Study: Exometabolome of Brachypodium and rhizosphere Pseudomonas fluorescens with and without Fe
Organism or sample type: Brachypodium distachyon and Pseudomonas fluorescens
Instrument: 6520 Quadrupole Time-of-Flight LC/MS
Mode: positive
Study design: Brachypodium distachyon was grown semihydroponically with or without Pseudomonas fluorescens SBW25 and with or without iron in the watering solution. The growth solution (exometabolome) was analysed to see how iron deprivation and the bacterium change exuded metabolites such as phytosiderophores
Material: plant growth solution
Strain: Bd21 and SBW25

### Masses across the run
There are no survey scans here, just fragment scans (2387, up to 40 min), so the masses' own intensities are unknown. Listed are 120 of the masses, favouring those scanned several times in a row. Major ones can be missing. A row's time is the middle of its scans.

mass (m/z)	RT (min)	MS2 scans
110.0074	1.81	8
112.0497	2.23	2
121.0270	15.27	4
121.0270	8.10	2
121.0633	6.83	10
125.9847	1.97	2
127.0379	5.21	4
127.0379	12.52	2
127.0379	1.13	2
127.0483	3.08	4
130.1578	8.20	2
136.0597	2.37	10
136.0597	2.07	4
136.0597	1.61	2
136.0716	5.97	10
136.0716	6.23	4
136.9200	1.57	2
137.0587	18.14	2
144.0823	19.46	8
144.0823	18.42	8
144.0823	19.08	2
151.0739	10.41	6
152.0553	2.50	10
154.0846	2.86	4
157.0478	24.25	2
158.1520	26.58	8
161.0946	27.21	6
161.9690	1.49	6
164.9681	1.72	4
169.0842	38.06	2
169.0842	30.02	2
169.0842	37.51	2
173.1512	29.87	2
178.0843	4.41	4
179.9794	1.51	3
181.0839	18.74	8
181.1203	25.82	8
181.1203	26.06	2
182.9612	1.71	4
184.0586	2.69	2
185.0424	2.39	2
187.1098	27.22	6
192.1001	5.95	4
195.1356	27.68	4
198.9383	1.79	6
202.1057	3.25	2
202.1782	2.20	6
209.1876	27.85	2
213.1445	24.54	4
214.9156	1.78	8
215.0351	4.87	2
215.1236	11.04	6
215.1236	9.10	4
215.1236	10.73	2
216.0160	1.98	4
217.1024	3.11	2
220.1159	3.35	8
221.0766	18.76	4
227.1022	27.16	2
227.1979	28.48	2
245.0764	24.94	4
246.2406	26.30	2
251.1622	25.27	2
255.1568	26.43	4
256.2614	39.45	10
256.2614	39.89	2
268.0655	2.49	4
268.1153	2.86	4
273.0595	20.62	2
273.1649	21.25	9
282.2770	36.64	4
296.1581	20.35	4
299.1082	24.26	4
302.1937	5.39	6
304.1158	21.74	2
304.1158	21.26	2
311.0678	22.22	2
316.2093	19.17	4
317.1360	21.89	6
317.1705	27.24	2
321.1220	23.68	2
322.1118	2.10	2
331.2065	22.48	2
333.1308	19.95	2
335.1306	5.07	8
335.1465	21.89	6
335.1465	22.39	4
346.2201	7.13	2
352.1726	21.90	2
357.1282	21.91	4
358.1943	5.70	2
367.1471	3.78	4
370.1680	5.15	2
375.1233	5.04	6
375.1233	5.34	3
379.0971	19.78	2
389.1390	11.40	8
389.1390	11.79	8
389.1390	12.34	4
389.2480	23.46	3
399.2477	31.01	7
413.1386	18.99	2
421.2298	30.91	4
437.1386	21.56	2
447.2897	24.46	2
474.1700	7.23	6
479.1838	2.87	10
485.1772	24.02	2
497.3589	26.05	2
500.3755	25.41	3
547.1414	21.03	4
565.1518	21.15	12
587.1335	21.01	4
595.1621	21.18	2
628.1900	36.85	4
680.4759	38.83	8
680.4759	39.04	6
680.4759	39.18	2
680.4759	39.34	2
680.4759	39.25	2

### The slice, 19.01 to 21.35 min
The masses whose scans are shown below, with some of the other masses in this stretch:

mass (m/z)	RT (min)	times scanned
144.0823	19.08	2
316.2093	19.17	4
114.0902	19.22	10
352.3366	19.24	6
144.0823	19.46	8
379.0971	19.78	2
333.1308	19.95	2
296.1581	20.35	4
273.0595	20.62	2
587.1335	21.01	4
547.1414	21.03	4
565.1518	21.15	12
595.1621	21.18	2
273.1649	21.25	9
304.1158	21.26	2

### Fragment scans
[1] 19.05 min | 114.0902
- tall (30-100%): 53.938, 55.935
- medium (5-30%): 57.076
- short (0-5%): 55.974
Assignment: Ion formula probably C6H12NO+. Much of the strong signal is not assigned to this ion.

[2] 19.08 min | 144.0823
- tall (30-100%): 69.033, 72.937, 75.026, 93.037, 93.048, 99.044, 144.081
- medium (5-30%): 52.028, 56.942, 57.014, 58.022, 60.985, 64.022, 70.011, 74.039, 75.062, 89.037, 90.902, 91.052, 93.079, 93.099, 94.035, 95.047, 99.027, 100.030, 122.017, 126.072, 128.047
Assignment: Neutral losses: H2O to 126.072.

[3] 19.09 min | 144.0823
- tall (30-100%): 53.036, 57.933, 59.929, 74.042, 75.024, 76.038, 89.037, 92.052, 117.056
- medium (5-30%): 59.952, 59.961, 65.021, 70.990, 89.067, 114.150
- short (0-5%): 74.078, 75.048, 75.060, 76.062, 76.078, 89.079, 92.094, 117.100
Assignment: No annotation.

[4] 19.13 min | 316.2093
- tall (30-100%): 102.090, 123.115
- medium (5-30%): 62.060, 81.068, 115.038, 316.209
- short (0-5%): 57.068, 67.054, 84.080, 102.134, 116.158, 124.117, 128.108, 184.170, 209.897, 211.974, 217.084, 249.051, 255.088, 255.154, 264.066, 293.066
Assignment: C16H30NO5+; most likely C16H29NO5 as [M+H]+. No structure assigned. A better scan would help confirm this.
Peak formulas, by exact mass: 62.060 C2H8NO+; 67.054 C5H7+; 84.080 C5H10N+; 102.090 C5H12NO+; 115.038 C5H7O3+; 123.115 C9H15+ (C7H15NO5 lost); 316.209 C16H30NO5+ (precursor)

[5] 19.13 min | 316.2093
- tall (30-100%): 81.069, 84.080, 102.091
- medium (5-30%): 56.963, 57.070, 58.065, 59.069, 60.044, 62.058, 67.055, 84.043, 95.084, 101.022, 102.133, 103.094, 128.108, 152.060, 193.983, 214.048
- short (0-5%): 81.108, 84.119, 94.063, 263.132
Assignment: C16H30NO5+; most likely C16H29NO5 as [M+H]+. No structure assigned.
Peak formulas, by exact mass: 57.070 C4H9+; 58.065 C3H8N+; 60.044 C2H6NO+; 67.055 C5H7+; 81.069 C6H9+; 84.043 C4H6NO+; 84.080 C5H10N+; 95.084 C7H11+; 101.022 C4H5O3+; 102.091 C5H12NO+
Ranked candidates for C16H29NO5 [M+H]+: COC(=O)CCC(=O)OCCN1C(C)(C)CC(O)CC1(C)C (18%); COC(=O)CCC(=O)OC1CC(C)(C)N(CCO)C(C)(C)C1 (in silico) (8%); C=C(CC(=O)OC)OOCCN1C(C)(C)CC(O)CC1(C)C (6%); other (68%)

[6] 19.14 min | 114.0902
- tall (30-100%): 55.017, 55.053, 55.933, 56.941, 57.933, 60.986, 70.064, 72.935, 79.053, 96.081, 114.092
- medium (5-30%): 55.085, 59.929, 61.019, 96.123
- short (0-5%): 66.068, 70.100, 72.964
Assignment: Neutral losses: H2O + NH3 to 79.053, C3H9N to 55.017. Low-mass fragments fit 70.064 C4H8N+, 55.053 C4H7+, 55.017 C3H3O+. Commonly read as 70.064 (proline immonium), though other structures fit.

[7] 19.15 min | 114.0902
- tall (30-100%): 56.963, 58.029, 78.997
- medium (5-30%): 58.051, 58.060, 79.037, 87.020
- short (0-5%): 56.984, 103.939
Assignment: C6H12NO+; most likely C6H11NO as [M+H]+. No structure assigned. Much of the strong signal is not assigned to this ion.

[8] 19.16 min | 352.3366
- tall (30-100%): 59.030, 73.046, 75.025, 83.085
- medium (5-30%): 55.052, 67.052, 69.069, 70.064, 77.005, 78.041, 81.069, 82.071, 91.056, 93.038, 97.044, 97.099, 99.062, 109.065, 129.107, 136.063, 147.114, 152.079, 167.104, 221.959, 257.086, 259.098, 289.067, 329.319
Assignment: Low-mass fragments fit 83.085 C6H11+, 81.069 C6H9+, 70.064 C4H8N+, 69.069 C5H9+. Commonly read as 70.064 (proline immonium), though other structures fit.

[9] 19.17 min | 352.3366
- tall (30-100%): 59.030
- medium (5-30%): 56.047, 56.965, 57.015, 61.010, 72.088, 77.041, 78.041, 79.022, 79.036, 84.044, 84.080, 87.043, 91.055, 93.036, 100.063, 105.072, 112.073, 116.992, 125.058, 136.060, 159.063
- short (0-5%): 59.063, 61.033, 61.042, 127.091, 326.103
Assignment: Low-mass fragments fit 87.043 C4H7O2+, 84.080 C5H10N+, 84.044 C4H6NO+.

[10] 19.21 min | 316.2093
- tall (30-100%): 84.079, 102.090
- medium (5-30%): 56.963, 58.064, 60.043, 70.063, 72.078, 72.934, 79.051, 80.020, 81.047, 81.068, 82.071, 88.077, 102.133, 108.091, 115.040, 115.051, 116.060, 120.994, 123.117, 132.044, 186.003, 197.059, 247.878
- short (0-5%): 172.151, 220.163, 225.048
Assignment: C16H30NO5+; most likely C16H29NO5 as [M+H]+. No structure assigned. A better scan would help confirm this.
Peak formulas, by exact mass: 58.064 C3H8N+; 60.043 C2H6NO+; 81.068 C6H9+; 84.079 C5H10N+; 102.090 C5H12NO+; 116.060 C9H8+•; 123.117 C9H15+ (C7H15NO5 lost); 132.044 C8H6NO+

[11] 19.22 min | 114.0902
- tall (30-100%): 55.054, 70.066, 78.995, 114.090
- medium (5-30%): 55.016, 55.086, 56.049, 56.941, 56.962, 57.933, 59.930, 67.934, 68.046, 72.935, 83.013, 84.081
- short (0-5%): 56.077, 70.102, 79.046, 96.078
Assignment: C6H12NO+; most likely C6H11NO as [M+H]+. No structure assigned.

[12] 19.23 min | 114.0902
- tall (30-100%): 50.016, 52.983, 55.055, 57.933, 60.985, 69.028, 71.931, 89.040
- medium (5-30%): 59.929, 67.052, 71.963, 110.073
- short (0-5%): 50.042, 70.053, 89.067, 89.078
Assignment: Ion formula probably C6H12NO+. Much of the strong signal is not assigned to this ion.

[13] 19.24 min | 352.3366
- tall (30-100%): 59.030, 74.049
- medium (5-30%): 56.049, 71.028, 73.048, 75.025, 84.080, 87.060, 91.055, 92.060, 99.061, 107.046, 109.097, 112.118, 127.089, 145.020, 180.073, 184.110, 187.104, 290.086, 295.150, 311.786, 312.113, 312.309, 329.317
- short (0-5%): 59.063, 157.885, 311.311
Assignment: Low-mass fragments fit 84.080 C5H10N+, 56.049 C3H6N+. Commonly read as 84.080 (lysine or pipecolate immonium), though other structures fit.

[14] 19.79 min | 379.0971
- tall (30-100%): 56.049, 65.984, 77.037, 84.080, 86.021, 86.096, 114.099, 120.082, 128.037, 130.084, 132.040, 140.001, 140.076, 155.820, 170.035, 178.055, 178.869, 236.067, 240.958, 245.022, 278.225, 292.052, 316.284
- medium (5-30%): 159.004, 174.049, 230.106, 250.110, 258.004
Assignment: Low-mass fragments fit 86.096 C5H12N+, 84.080 C5H10N+, 77.037 C6H5+, 56.049 C3H6N+. Commonly read as 86.096 (leucine or isoleucine immonium), 84.080 (lysine or pipecolate immonium), though other structures fit.

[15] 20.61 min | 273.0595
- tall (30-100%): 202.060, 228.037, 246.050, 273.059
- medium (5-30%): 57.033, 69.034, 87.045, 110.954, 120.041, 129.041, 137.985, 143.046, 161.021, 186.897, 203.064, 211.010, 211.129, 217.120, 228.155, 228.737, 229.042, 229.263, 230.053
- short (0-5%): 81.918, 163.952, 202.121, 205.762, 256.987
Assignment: Ion formula probably C12H9N4O4+.
Peak formulas, by exact mass: 69.034 C4H5O+; 143.046 C8H5N3+•; 202.060 C10H8N3O2+ (C2HNO2 lost); 228.037 C11H6N3O3+ (CH3NO lost); 230.053 C11H8N3O3+ (HNCO lost); 246.050 C11H8N3O4+ (HCN lost); 273.059 C12H9N4O4+ (precursor)

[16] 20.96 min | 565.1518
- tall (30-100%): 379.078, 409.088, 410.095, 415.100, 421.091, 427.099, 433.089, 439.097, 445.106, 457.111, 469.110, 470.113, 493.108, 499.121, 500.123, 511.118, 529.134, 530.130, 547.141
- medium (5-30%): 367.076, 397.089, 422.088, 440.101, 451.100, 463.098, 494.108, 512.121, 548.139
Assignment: Isoschaftoside, O=c1cc(-c2ccc(O)cc2)oc2c(C3OC(CO)C(O)C(O)C3O)c(O)c(C3OCC(O)C(O)C3O)c(O)c12 or a close isomer (C26H28O14, [M+H]+).
Peak formulas, by exact mass: 367.076 C20H15O7+ (C6H14O7 lost); 397.089 C21H17O8+ (C5H12O6 lost); 410.095 C22H18O8+•; 415.100 C21H19O9+ (C5H10O5 lost); 421.091 C23H17O8+; 427.099 C22H19O9+ (C4H10O5 lost); 433.089 C24H17O8+; 439.097 C23H19O9+; 451.100 C24H19O9+; 457.111 C23H21O10+ (C3H8O4 lost); 463.098 C25H19O9+; 469.110 C24H21O10+; 493.108 C26H21O10+; 499.121 C25H23O11+; 511.118 C26H23O11+ (3 H2O lost); 547.141 C26H27O13+ (H2O lost)

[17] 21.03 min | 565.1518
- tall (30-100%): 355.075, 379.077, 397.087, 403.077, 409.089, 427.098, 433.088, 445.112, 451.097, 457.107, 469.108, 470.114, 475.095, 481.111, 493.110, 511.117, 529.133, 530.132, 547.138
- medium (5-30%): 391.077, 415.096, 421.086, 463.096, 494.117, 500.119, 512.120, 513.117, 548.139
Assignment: [M+H]+ of C26H28O14. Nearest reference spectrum Schaftoside, O=c1cc(-c2ccc(O)cc2)oc2c(C3OCC(O)C(O)C3O)c(O)c(C3OC(CO)C(O)C(O)C3O)c(O)c12; the fit is partial, so an isomer is as likely. The isomer Isoschaftoside (O=c1cc(-c2ccc(O)cc2)oc2c(C3OC(CO)C(O)C(O)C3O)c(O)c(C3OCC(O)C(O)C3O)c(O)c12) fits about as well. Compound class: Phenylpropanoids and polyketides > Flavonoids.
Peak formulas, by exact mass: 397.087 C21H17O8+ (C5H12O6 lost); 421.086 C23H17O8+; 427.098 C22H19O9+ (C4H10O5 lost); 433.088 C24H17O8+; 445.112 C22H21O10+ (C4H8O4 lost); 451.097 C24H19O9+; 469.108 C24H21O10+; 481.111 C25H21O10+; 493.110 C26H21O10+; 529.133 C26H25O12+ (2 H2O lost)

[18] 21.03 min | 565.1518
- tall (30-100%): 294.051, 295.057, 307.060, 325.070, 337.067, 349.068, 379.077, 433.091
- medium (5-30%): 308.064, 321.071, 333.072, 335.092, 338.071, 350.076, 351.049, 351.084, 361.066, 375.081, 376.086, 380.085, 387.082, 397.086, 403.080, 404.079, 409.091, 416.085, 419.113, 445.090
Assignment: Formula C26H28O14, ion [M+H]+. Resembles Schaftoside (O=c1cc(-c2ccc(O)cc2)oc2c(C3OCC(O)C(O)C3O)c(O)c(C3OC(CO)C(O)C(O)C3O)c(O)c12) but not peak for peak; possibly an isomer. The spectrum does not separate it from Isoschaftoside (O=c1cc(-c2ccc(O)cc2)oc2c(C3OC(CO)C(O)C(O)C3O)c(O)c(C3OCC(O)C(O)C3O)c(O)c12). Belongs to Phenylpropanoids and polyketides / Flavonoids.
Peak formulas, by exact mass: 294.051 C17H10O5+•; 295.057 C17H11O5+; 321.071 C19H13O5+; 325.070 C18H13O6+; 337.067 C19H13O6+; 350.076 C20H14O6+•; 351.084 C20H15O6+; 380.085 C21H16O7+•; 387.082 C23H15O6+; 403.080 C23H15O7+; 419.113 C17H23O12+ (C9H6O2 lost); 433.091 C24H17O8+; 445.090 C25H17O8+

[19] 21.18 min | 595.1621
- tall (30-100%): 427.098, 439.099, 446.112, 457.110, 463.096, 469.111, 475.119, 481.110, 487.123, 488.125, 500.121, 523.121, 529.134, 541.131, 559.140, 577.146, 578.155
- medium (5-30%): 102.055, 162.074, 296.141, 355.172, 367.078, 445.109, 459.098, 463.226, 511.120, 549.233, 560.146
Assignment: Composition C27H31O15+; not identified further.
Peak formulas, by exact mass: 367.078 C20H15O7+; 427.098 C22H19O9+ (C5H12O6 lost); 445.109 C22H21O10+ (C5H10O5 lost); 457.110 C23H21O10+ (C4H10O5 lost); 463.096 C25H19O9+; 469.111 C24H21O10+; 475.119 C23H23O11+ (C4H8O4 lost); 481.110 C25H21O10+; 487.123 C24H23O11+ (C3H8O4 lost); 488.125 C24H24O11+•; 511.120 C26H23O11+; 523.121 C27H23O11+; 541.131 C27H25O12+ (3 H2O lost); 559.140 C27H27O13+ (2 H2O lost); 560.146 C27H28O13+•; 578.155 C27H30O14+•

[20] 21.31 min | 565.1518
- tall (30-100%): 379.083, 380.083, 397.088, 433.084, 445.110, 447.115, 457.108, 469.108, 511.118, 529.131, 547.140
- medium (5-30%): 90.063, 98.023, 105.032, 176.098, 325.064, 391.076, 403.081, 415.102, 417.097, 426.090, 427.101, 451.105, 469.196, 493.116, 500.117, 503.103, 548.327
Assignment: Schaftoside, O=c1cc(-c2ccc(O)cc2)oc2c(C3OCC(O)C(O)C3O)c(O)c(C3OC(CO)C(O)C(O)C3O)c(O)c12 or a close isomer (C26H28O14, [M+H]+).
Peak formulas, by exact mass: 105.032 C7H5O+; 379.083 C14H19O12+ (C12H10O2 lost); 397.088 C21H17O8+ (C5H12O6 lost); 403.081 C16H19O12+ (C10H10O2 lost); 417.097 C17H21O12+ (C9H8O2 lost); 426.090 C22H18O9+•; 427.101 C22H19O9+ (C4H10O5 lost); 445.110 C22H21O10+ (C4H8O4 lost); 451.105 C17H23O14+ (C9H6 lost); 457.108 C23H21O10+ (C3H8O4 lost); 469.108 C24H21O10+; 511.118 C26H23O11+ (3 H2O lost); 529.131 C26H25O12+ (2 H2O lost); 547.140 C26H27O13+ (H2O lost)
Ranked candidates for C26H28O14 [M+H]+: Schaftoside, O=c1cc(-c2ccc(O)cc2)oc2c(C3OCC(O)C(O)C3O)c(O)c(C3OC(CO)C(O)C(O)C3O)c(O)c12 (45%); Isoschaftoside, O=c1cc(-c2ccc(O)cc2)oc2c(C3OC(CO)C(O)C(O)C3O)c(O)c(C3OCC(O)C(O)C3O)c(O)c12 (21%); Apigenin 6-C-glucoside 8-C-arabinoside, O=c1cc(-c2ccc(O)cc2)oc2c(C3OC(CO)C(O)C3O)c(O)c(C3OC(CO)C(O)C(O)C3O)c(O)c12 (8%); O=c1c(C2OCC(O)C(O)C2O)c(-c2ccc(O)cc2)oc2cc(O)c(C3OC(CO)C(O)C(O)C3O)c(O)c12 (6%); O=c1c(C2OCC(O)C(O)C2O)c(-c2ccc(O)cc2)oc2c(C3OC(CO)C(O)C(O)C3O)c(O)cc(O)c12 (5%); other (15%)

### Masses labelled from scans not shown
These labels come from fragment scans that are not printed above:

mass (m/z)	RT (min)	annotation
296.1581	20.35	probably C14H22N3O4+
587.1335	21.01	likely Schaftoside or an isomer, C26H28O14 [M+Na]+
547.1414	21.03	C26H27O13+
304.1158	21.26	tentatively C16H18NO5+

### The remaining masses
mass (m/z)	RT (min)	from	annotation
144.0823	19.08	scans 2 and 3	no label
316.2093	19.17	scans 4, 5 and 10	probably C16H29NO5 [M+H]+
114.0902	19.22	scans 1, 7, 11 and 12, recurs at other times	probably C6H11NO [M+H]+ (the spectrum may be mixed) (perhaps background, or a peak's tail)
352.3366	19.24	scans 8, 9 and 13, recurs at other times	no label (perhaps background, or a peak's tail)
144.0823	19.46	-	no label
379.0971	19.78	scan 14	no label
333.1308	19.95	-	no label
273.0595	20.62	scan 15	tentatively C12H9N4O4+
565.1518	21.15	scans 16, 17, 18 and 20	Isoschaftoside or an isomer, C26H28O14 [M+H]+
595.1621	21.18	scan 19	C27H31O15+
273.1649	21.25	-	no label